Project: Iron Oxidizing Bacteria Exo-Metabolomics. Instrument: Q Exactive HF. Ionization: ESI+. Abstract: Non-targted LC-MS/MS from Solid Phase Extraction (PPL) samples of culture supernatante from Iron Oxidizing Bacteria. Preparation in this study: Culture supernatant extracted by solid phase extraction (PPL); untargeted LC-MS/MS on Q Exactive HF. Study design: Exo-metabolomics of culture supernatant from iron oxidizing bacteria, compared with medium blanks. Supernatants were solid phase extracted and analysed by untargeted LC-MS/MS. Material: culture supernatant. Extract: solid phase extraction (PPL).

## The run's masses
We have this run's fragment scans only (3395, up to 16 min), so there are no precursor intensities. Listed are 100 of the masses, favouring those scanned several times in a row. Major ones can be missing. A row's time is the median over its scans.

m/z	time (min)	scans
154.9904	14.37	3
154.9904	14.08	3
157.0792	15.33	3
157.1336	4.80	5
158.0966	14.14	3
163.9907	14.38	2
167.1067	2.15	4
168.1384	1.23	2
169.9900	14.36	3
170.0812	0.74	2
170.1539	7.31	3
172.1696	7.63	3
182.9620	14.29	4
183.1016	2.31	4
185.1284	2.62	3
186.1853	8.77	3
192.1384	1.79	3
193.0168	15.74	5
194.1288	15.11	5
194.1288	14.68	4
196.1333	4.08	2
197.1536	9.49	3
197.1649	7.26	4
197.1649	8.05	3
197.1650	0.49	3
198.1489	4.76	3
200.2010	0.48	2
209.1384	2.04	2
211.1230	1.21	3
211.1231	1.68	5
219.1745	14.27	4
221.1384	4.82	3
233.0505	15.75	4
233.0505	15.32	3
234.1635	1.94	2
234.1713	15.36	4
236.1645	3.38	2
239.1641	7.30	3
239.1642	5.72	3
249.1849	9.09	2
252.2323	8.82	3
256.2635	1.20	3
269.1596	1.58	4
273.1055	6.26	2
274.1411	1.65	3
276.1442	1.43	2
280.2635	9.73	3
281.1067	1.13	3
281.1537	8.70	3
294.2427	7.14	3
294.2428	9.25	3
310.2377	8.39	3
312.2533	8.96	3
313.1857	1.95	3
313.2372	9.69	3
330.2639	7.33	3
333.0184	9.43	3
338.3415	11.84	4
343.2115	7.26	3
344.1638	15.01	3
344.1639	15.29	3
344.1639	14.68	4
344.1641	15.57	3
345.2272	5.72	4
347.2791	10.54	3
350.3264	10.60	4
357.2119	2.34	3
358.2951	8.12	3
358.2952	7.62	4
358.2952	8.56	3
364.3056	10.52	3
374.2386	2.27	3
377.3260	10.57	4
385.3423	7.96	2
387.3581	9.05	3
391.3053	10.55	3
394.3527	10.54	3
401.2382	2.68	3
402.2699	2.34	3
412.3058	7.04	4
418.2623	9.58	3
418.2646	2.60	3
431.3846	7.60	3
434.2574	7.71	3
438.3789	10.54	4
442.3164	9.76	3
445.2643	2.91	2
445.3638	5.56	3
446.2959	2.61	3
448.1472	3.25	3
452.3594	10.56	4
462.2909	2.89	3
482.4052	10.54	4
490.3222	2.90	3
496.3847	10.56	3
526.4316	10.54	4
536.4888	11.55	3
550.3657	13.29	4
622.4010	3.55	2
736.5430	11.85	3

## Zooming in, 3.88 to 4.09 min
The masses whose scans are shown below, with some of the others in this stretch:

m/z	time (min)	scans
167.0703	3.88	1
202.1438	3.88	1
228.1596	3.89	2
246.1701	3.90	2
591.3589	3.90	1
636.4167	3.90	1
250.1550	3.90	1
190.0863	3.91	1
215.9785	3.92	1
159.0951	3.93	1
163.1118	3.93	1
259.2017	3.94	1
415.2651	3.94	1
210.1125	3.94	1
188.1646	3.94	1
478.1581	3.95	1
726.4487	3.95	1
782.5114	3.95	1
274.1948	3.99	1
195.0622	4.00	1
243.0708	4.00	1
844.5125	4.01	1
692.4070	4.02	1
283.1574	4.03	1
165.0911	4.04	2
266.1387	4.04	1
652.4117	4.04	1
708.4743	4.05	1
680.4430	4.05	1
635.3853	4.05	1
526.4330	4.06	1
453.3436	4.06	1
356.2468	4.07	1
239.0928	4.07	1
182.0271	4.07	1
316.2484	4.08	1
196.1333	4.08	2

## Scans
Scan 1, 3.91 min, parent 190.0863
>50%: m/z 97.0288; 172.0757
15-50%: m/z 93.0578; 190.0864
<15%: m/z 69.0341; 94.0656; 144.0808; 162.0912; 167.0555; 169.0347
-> C11H12NO2+; most likely C11H11NO2 as [M+H]+. No structure assigned. Estimated probability 0.91.
Peak formulas, by exact mass:
- 69.0341 = C4H5O+ loss of C7H7NO
- 93.0578 = C6H7N+•
- 94.0656 = C6H8N+ loss of C5H4O2
- 97.0288 = C5H5O2+ loss of C6H7N
- 144.0808 = C10H10N+ loss of CH2O2
- 172.0757 = C11H10NO+ loss of H2O
- 190.0864 = C11H12NO2+ precursor
Candidates for C11H11NO2 [M+H]+, with the chance of each:
- 0.10 4-(anilinomethyl)-2H-furan-5-one, O=C1OCC=C1CNc1ccccc1
- 0.90 none of these

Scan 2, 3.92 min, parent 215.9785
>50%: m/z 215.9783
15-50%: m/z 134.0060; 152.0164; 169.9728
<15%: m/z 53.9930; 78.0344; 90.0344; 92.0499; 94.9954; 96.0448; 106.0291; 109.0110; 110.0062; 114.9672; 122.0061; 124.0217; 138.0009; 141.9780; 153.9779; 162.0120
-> Putatively 2-Benzothiazolesulfonic acid (C7H5NO3S2, [M+H]+): O=S(=O)(O)c1nc2ccccc2s1.
Peak formulas, by exact mass:
- 78.0344 = C5H4N+ loss of C2H2O3S2
- 90.0344 = C6H4N+ loss of CH2O3S2
- 92.0499 = C6H6N+ loss of CO3S2
- 94.9954 = C5H3S+ loss of C2H3NO3S
- 96.0448 = C5H6NO+ loss of C2O2S2
- 106.0291 = C6H4NO+ loss of CH2O2S2
- 109.0110 = C6H5S+ loss of CHNO3S
- 110.0062 = C5H4NS+ loss of C2H2O3S
- 114.9672 = C4H3S2+ loss of C3H3NO3
- 122.0061 = C6H4NS+ loss of CH2O3S
- 124.0217 = C6H6NS+ loss of CO3S
- 134.0060 = C7H4NS+ (*c1nc2ccccc2s1)
- 138.0009 = C6H4NOS+ loss of CH2O2S
- 141.9780 = C5H4NS2+ loss of C2H2O3
- 152.0164 = C7H6NOS+ loss of O2S
- 153.9779 = C6H4NS2+ loss of CH2O3
- 169.9728 = C6H4NOS2+ loss of CH2O2
- 215.9783 = C7H6NO3S2+ precursor

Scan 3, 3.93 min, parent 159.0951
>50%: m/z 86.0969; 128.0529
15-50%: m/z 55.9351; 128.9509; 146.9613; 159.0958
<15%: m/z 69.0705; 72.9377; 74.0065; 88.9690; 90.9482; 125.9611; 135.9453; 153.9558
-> C7H15N2S+; most likely C7H14N2S as [M+H]+. No structure assigned. Estimated probability 0.99.
Peak formulas, by exact mass:
- 69.0705 = C5H9+ loss of C2H6N2S
- 74.0065 = C2H4NS+ loss of C5H11N
- 86.0969 = C5H12N+ loss of C2H3NS
- 128.0529 = C6H10NS+ loss of CH5N
- 159.0958 = C7H15N2S+ precursor
Candidates for C7H14N2S [M+H]+, with the chance of each:
- 0.46 N-methylpiperidine-1-carbothioamide, CNC(=S)N1CCCCC1
- 0.54 none of these

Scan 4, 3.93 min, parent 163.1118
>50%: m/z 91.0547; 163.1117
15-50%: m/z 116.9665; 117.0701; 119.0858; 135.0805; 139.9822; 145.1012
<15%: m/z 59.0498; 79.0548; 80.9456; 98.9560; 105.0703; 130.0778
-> C11H15O+; most likely C11H14O as [M+H]+. No structure assigned. Estimated probability 0.75.
Peak formulas, by exact mass:
- 59.0498 = C3H7O+ loss of C8H8
- 79.0548 = C6H7+ loss of C5H8O
- 91.0547 = C7H7+ loss of C4H8O
- 105.0703 = C8H9+ loss of C3H6O
- 117.0701 = C9H9+ loss of C2H6O
- 119.0858 = C9H11+ loss of C2H4O
- 135.0805 = C9H11O+ loss of C2H4
- 145.1012 = C11H13+ loss of H2O
- 163.1117 = C11H15O+ precursor

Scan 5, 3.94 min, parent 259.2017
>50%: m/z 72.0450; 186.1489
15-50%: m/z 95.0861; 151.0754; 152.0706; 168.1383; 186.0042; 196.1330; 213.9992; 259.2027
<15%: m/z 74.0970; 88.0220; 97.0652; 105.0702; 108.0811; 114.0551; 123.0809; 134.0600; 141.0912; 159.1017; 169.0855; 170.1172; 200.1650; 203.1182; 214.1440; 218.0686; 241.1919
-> Precursor loses C3H9NO2 to 168.1383. Small ions: 168.1383 C10H18NO+, 159.1017 C8H15O3+, 141.0912 C8H13O2+, 114.0551 C5H8NO2+, 97.0652 C6H9O+, 95.0861 C7H11+, 72.0450 C3H6NO+.

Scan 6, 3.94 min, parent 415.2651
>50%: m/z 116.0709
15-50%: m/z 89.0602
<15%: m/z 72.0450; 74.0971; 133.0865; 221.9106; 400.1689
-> Small ions: 116.0709 C5H10NO2+, 89.0602 C4H9O2+, 72.0450 C3H6NO+. Commonly read as 89.0602 (polyethylene glycol unit), though other structures fit. Formula candidates: C17H39N2O9+ 0.11.

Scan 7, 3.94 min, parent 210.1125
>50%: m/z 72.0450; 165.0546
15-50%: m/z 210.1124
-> Tentatively 3,4-dimethoxy-N,N-dimethylbenzamide, COc1ccc(C(=O)N(C)C)cc1OC (C11H15NO3, [M+H]+). Estimated probability 0.53.
Peak formulas, by exact mass:
- 72.0450 = C3H6NO+ loss of C8H10O2
- 165.0546 = C9H9O3+ loss of C2H7N
- 210.1124 = C11H16NO3+ precursor
Candidates for C11H15NO3 [M+H]+, with the chance of each:
- 0.53 3,4-dimethoxy-N,N-dimethylbenzamide, COc1ccc(C(=O)N(C)C)cc1OC
- 0.47 none of these

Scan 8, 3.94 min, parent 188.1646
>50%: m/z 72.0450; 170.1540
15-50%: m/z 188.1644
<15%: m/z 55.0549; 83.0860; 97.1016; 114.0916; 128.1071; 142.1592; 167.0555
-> C10H22NO2+; most likely C10H21NO2 as [M+H]+. No structure assigned. Estimated probability 0.96.
Peak formulas, by exact mass:
- 55.0549 = C4H7+ loss of C6H15NO2
- 72.0450 = C3H6NO+ loss of C7H16O
- 83.0860 = C6H11+ loss of C4H11NO2
- 97.1016 = C7H13+ loss of C3H9NO2
- 114.0916 = C6H12NO+ loss of C4H10O
- 128.1071 = C7H14NO+ loss of C3H8O
- 142.1592 = C9H20N+ loss of CH2O2
- 170.1540 = C10H20NO+ loss of H2O
- 188.1644 = C10H22NO2+ precursor

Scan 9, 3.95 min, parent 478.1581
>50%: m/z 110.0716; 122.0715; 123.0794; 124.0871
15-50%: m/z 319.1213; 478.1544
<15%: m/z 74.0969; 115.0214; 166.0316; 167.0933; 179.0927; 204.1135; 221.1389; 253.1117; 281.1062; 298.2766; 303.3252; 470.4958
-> Small ions: 167.0933 C7H11N4O+, 124.0871 C6H10N3+, 122.0715 C6H8N3+, 110.0716 C5H8N3+, 74.0969 C4H12N+. Commonly read as 110.0716 (histidine immonium), though other structures fit. Formula candidates: C21H28N5O4S2+ 0.25.

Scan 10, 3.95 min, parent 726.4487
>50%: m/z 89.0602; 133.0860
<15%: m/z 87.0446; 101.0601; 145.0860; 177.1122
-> C31H68NO17+; most likely C31H64O17 as [M+NH4]+. No structure assigned. Estimated probability 0.81.
Peak formulas, by exact mass:
- 87.0446 = C4H7O2+
- 89.0602 = C4H9O2+
- 101.0601 = C5H9O2+
- 133.0860 = C6H13O3+
- 145.0860 = C7H13O3+
- 177.1122 = C8H17O4+
Candidates for C31H64O17 [M+NH4]+, with the chance of each:
- 0.07 OCCOCCOCCOCCOCCOCCOCCOCC(O)COCCOCCOCCOCCOCCOCCOCCO (in silico)
- 0.03 OCCOCCOCCOCCOCCOCCOCCOCCOCC(O)COCCOCCOCCOCCOCCOCCO (in silico)
- 0.90 none of these

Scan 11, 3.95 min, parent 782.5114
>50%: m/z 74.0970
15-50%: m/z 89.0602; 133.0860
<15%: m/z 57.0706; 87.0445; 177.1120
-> Small ions: 133.0860 C6H13O3+, 89.0602 C4H9O2+, 74.0970 C4H12N+. Commonly read as 133.0860 (polyethylene glycol unit), 89.0602 (polyethylene glycol unit), though other structures fit.

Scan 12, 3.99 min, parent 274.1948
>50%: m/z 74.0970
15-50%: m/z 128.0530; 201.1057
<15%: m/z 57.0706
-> Formula candidates: C13H28N3OS+ 0.77. The first would be C13H27N3OS as [M+H]+. Under C13H28N3OS+: assigned ions: 201.1057 C9H17N2OS+, 128.0530 C6H10NS+, 74.0970 C4H12N+, 57.0706 C4H9+.

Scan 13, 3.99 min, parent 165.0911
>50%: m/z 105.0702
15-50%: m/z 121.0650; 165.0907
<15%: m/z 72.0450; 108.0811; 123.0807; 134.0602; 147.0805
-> Ion formula C10H13O2+; adduct and structure open. Estimated probability 1.00.
Peak formulas, by exact mass:
- 105.0702 = C8H9+ loss of C2H4O2
- 121.0650 = C8H9O+ loss of C2H4O
- 123.0807 = C8H11O+ loss of C2H2O
- 147.0805 = C10H11O+ loss of H2O
- 165.0907 = C10H13O2+ precursor

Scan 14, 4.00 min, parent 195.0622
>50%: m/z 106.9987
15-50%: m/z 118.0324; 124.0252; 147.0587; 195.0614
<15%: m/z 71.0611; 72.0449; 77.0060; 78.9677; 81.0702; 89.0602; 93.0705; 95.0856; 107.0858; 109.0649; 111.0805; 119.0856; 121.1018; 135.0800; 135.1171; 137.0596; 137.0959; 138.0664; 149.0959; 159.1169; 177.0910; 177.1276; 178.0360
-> C6H15N2OS2+; most likely C6H14N2OS2 as [M+H]+. No structure assigned. Estimated probability 0.92.
Peak formulas, by exact mass:
- 71.0611 = C3H7N2+ loss of C3H8OS2
- 77.0060 = C2H5OS+ loss of C4H10N2S
- 78.9677 = CH3S2+ loss of C5H12N2O
- 106.9987 = C3H7S2+ loss of C3H8N2O
- 118.0324 = C4H8NOS+ loss of C2H7NS
- 124.0252 = C3H10NS2+ loss of C3H5NO
- 147.0587 = C5H11N2OS+ loss of CH4S
- 178.0360 = C6H12NOS2+ loss of NH3
- 195.0614 = C6H15N2OS2+ precursor
Candidates for C6H14N2OS2 [M+H]+, with the chance of each:
- 0.21 CSSCCNC(=O)CCN (in silico)
- 0.79 none of these

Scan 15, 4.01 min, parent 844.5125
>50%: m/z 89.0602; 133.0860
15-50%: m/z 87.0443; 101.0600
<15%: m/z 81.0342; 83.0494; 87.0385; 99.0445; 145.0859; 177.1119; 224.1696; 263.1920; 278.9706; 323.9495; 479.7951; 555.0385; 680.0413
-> Ion formula probably C36H78NO20+. Estimated probability 0.62.
Peak formulas, by exact mass:
- 81.0342 = C5H5O+
- 83.0494 = C5H7O+
- 87.0443 = C4H7O2+
- 89.0602 = C4H9O2+
- 99.0445 = C5H7O2+
- 101.0600 = C5H9O2+
- 133.0860 = C6H13O3+
- 145.0859 = C7H13O3+
- 177.1119 = C8H17O4+

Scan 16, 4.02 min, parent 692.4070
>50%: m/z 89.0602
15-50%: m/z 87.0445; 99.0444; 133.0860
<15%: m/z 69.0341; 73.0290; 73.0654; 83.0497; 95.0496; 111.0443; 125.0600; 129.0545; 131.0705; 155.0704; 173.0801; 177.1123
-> C30H62NO16+; most likely C30H58O16 as [M+NH4]+. No structure assigned. Estimated probability 0.97.
Peak formulas, by exact mass:
- 69.0341 = C4H5O+
- 73.0290 = C3H5O2+
- 83.0497 = C5H7O+
- 87.0445 = C4H7O2+
- 89.0602 = C4H9O2+
- 99.0444 = C5H7O2+
- 111.0443 = C6H7O2+
- 125.0600 = C7H9O2+
- 131.0705 = C6H11O3+
- 133.0860 = C6H13O3+
- 155.0704 = C8H11O3+
- 177.1123 = C8H17O4+

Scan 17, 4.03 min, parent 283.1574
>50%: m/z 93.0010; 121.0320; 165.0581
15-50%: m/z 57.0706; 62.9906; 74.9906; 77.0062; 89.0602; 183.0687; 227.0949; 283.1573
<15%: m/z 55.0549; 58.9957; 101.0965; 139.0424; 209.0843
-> C12H27O5S+; most likely C12H26O5S as [M+H]+. No structure assigned. Estimated probability 0.91.
Peak formulas, by exact mass:
- 55.0549 = C4H7+
- 57.0706 = C4H9+
- 58.9957 = C2H3S+
- 62.9906 = CH3OS+
- 74.9906 = C2H3OS+
- 77.0062 = C2H5OS+
- 89.0602 = C4H9O2+ loss of C8H18O3S
- 93.0010 = C2H5O2S+ loss of C10H22O3
- 101.0965 = C6H13O+ loss of C6H14O4S
- 121.0320 = C4H9O2S+ loss of C8H18O3
- 139.0424 = C4H11O3S+ loss of C8H16O2
- 165.0581 = C6H13O3S+ loss of C6H14O2
- 183.0687 = C6H15O4S+ loss of C6H12O
- 209.0843 = C8H17O4S+ loss of C4H10O
- 227.0949 = C8H19O5S+ loss of C4H8
- 283.1573 = C12H27O5S+ precursor
Candidates for C12H26O5S [M+H]+, with the chance of each:
- 0.13 CCCCOCCOCCOCCS(=O)(=O)CC (in silico)
- 0.87 none of these

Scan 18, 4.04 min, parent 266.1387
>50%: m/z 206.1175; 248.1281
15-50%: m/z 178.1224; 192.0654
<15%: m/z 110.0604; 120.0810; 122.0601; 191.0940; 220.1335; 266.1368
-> Ion formula C14H20NO4+; adduct and structure open. Estimated probability 0.99.
Peak formulas, by exact mass:
- 178.1224 = C11H16NO+ loss of C3H4O3
- 192.0654 = C10H10NO3+ loss of C4H10O
- 206.1175 = C12H16NO2+ loss of C2H4O2
- 220.1335 = C13H18NO2+ loss of CH2O2
- 248.1281 = C14H18NO3+ loss of H2O
- 266.1368 = C14H20NO4+ precursor

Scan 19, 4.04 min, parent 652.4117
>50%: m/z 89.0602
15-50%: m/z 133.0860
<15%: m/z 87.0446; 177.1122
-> Level 3: C28H58O15 | [M+NH4]+ | HO-PEG14-OH or isomer | OCCOCCOCCOCCOCCOCCOCCOCCOCCOCCOCCOCCOCCOCCO.
Peak formulas, by exact mass:
- 87.0446 = C4H7O2+
- 89.0602 = C4H9O2+
- 133.0860 = C6H13O3+
- 177.1122 = C8H17O4+

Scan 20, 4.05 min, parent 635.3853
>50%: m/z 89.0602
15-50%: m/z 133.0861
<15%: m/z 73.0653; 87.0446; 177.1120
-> Elutes with scan 19, and the two masses fit one molecule, C28H58O15, as [M+NH4]+ there and [M+H]+ here. Likely HO-PEG14-OH, OCCOCCOCCOCCOCCOCCOCCOCCOCCOCCOCCOCCOCCOCCO (C28H58O15, [M+H]+). Estimated probability 0.83.
Peak formulas, by exact mass:
- 87.0446 = C4H7O2+
- 89.0602 = C4H9O2+ (*CCOCCO)
- 133.0861 = C6H13O3+ (*CCOCCOCCO)
Candidates for C28H58O15 [M+H]+, with the chance of each:
- 0.83 HO-PEG14-OH, OCCOCCOCCOCCOCCOCCOCCOCCOCCOCCOCCOCCOCCOCCO
- 0.17 none of these

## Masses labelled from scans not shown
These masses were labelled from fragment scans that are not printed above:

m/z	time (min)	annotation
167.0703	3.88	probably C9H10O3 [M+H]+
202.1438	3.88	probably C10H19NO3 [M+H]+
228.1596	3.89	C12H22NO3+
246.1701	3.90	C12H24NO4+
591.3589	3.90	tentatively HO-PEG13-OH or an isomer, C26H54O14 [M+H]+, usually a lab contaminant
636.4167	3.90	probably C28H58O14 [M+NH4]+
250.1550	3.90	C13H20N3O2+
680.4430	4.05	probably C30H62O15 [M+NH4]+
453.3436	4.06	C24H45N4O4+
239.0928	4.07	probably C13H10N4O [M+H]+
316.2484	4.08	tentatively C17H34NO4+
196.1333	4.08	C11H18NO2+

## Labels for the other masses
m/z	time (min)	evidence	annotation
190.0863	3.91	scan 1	probably C11H11NO2 [M+H]+
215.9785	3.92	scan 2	putatively 2-Benzothiazolesulfonic acid, C7H5NO3S2 [M+H]+, usually a lab contaminant
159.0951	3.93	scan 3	probably C7H14N2S [M+H]+
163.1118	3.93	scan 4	probably C11H14O [M+H]+
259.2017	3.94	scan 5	unknown
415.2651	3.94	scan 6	unknown
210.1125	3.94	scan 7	tentatively 3,4-dimethoxy-N,N-dimethylbenzamide, C11H15NO3 [M+H]+
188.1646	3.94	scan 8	probably C10H21NO2 [M+H]+
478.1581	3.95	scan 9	unknown
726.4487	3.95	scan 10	probably C31H64O17 [M+NH4]+
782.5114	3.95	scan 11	unknown
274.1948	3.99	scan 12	unknown
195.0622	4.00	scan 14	probably C6H14N2OS2 [M+H]+
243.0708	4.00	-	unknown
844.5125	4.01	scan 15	tentatively C36H78NO20+
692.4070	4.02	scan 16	probably C30H58O16 [M+NH4]+
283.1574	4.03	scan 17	probably C12H26O5S [M+H]+, in a PEG-type series, so probably a contaminant
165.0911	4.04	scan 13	C10H13O2+
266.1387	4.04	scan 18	C14H20NO4+
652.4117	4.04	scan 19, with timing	probably [M+NH4]+ of the molecule that gives 635.3853 (likely HO-PEG14-OH), usually a lab contaminant
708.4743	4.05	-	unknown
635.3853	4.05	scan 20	likely HO-PEG14-OH, C28H58O15 [M+H]+, usually a lab contaminant
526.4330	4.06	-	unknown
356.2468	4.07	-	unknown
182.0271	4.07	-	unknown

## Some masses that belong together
- At 4.05 min, 2 masses probably come from one molecule, likely HO-PEG14-OH (C28H58O15), usually a lab contaminant: 635.3853 [M+H]+ and 652.4117 [M+NH4]+.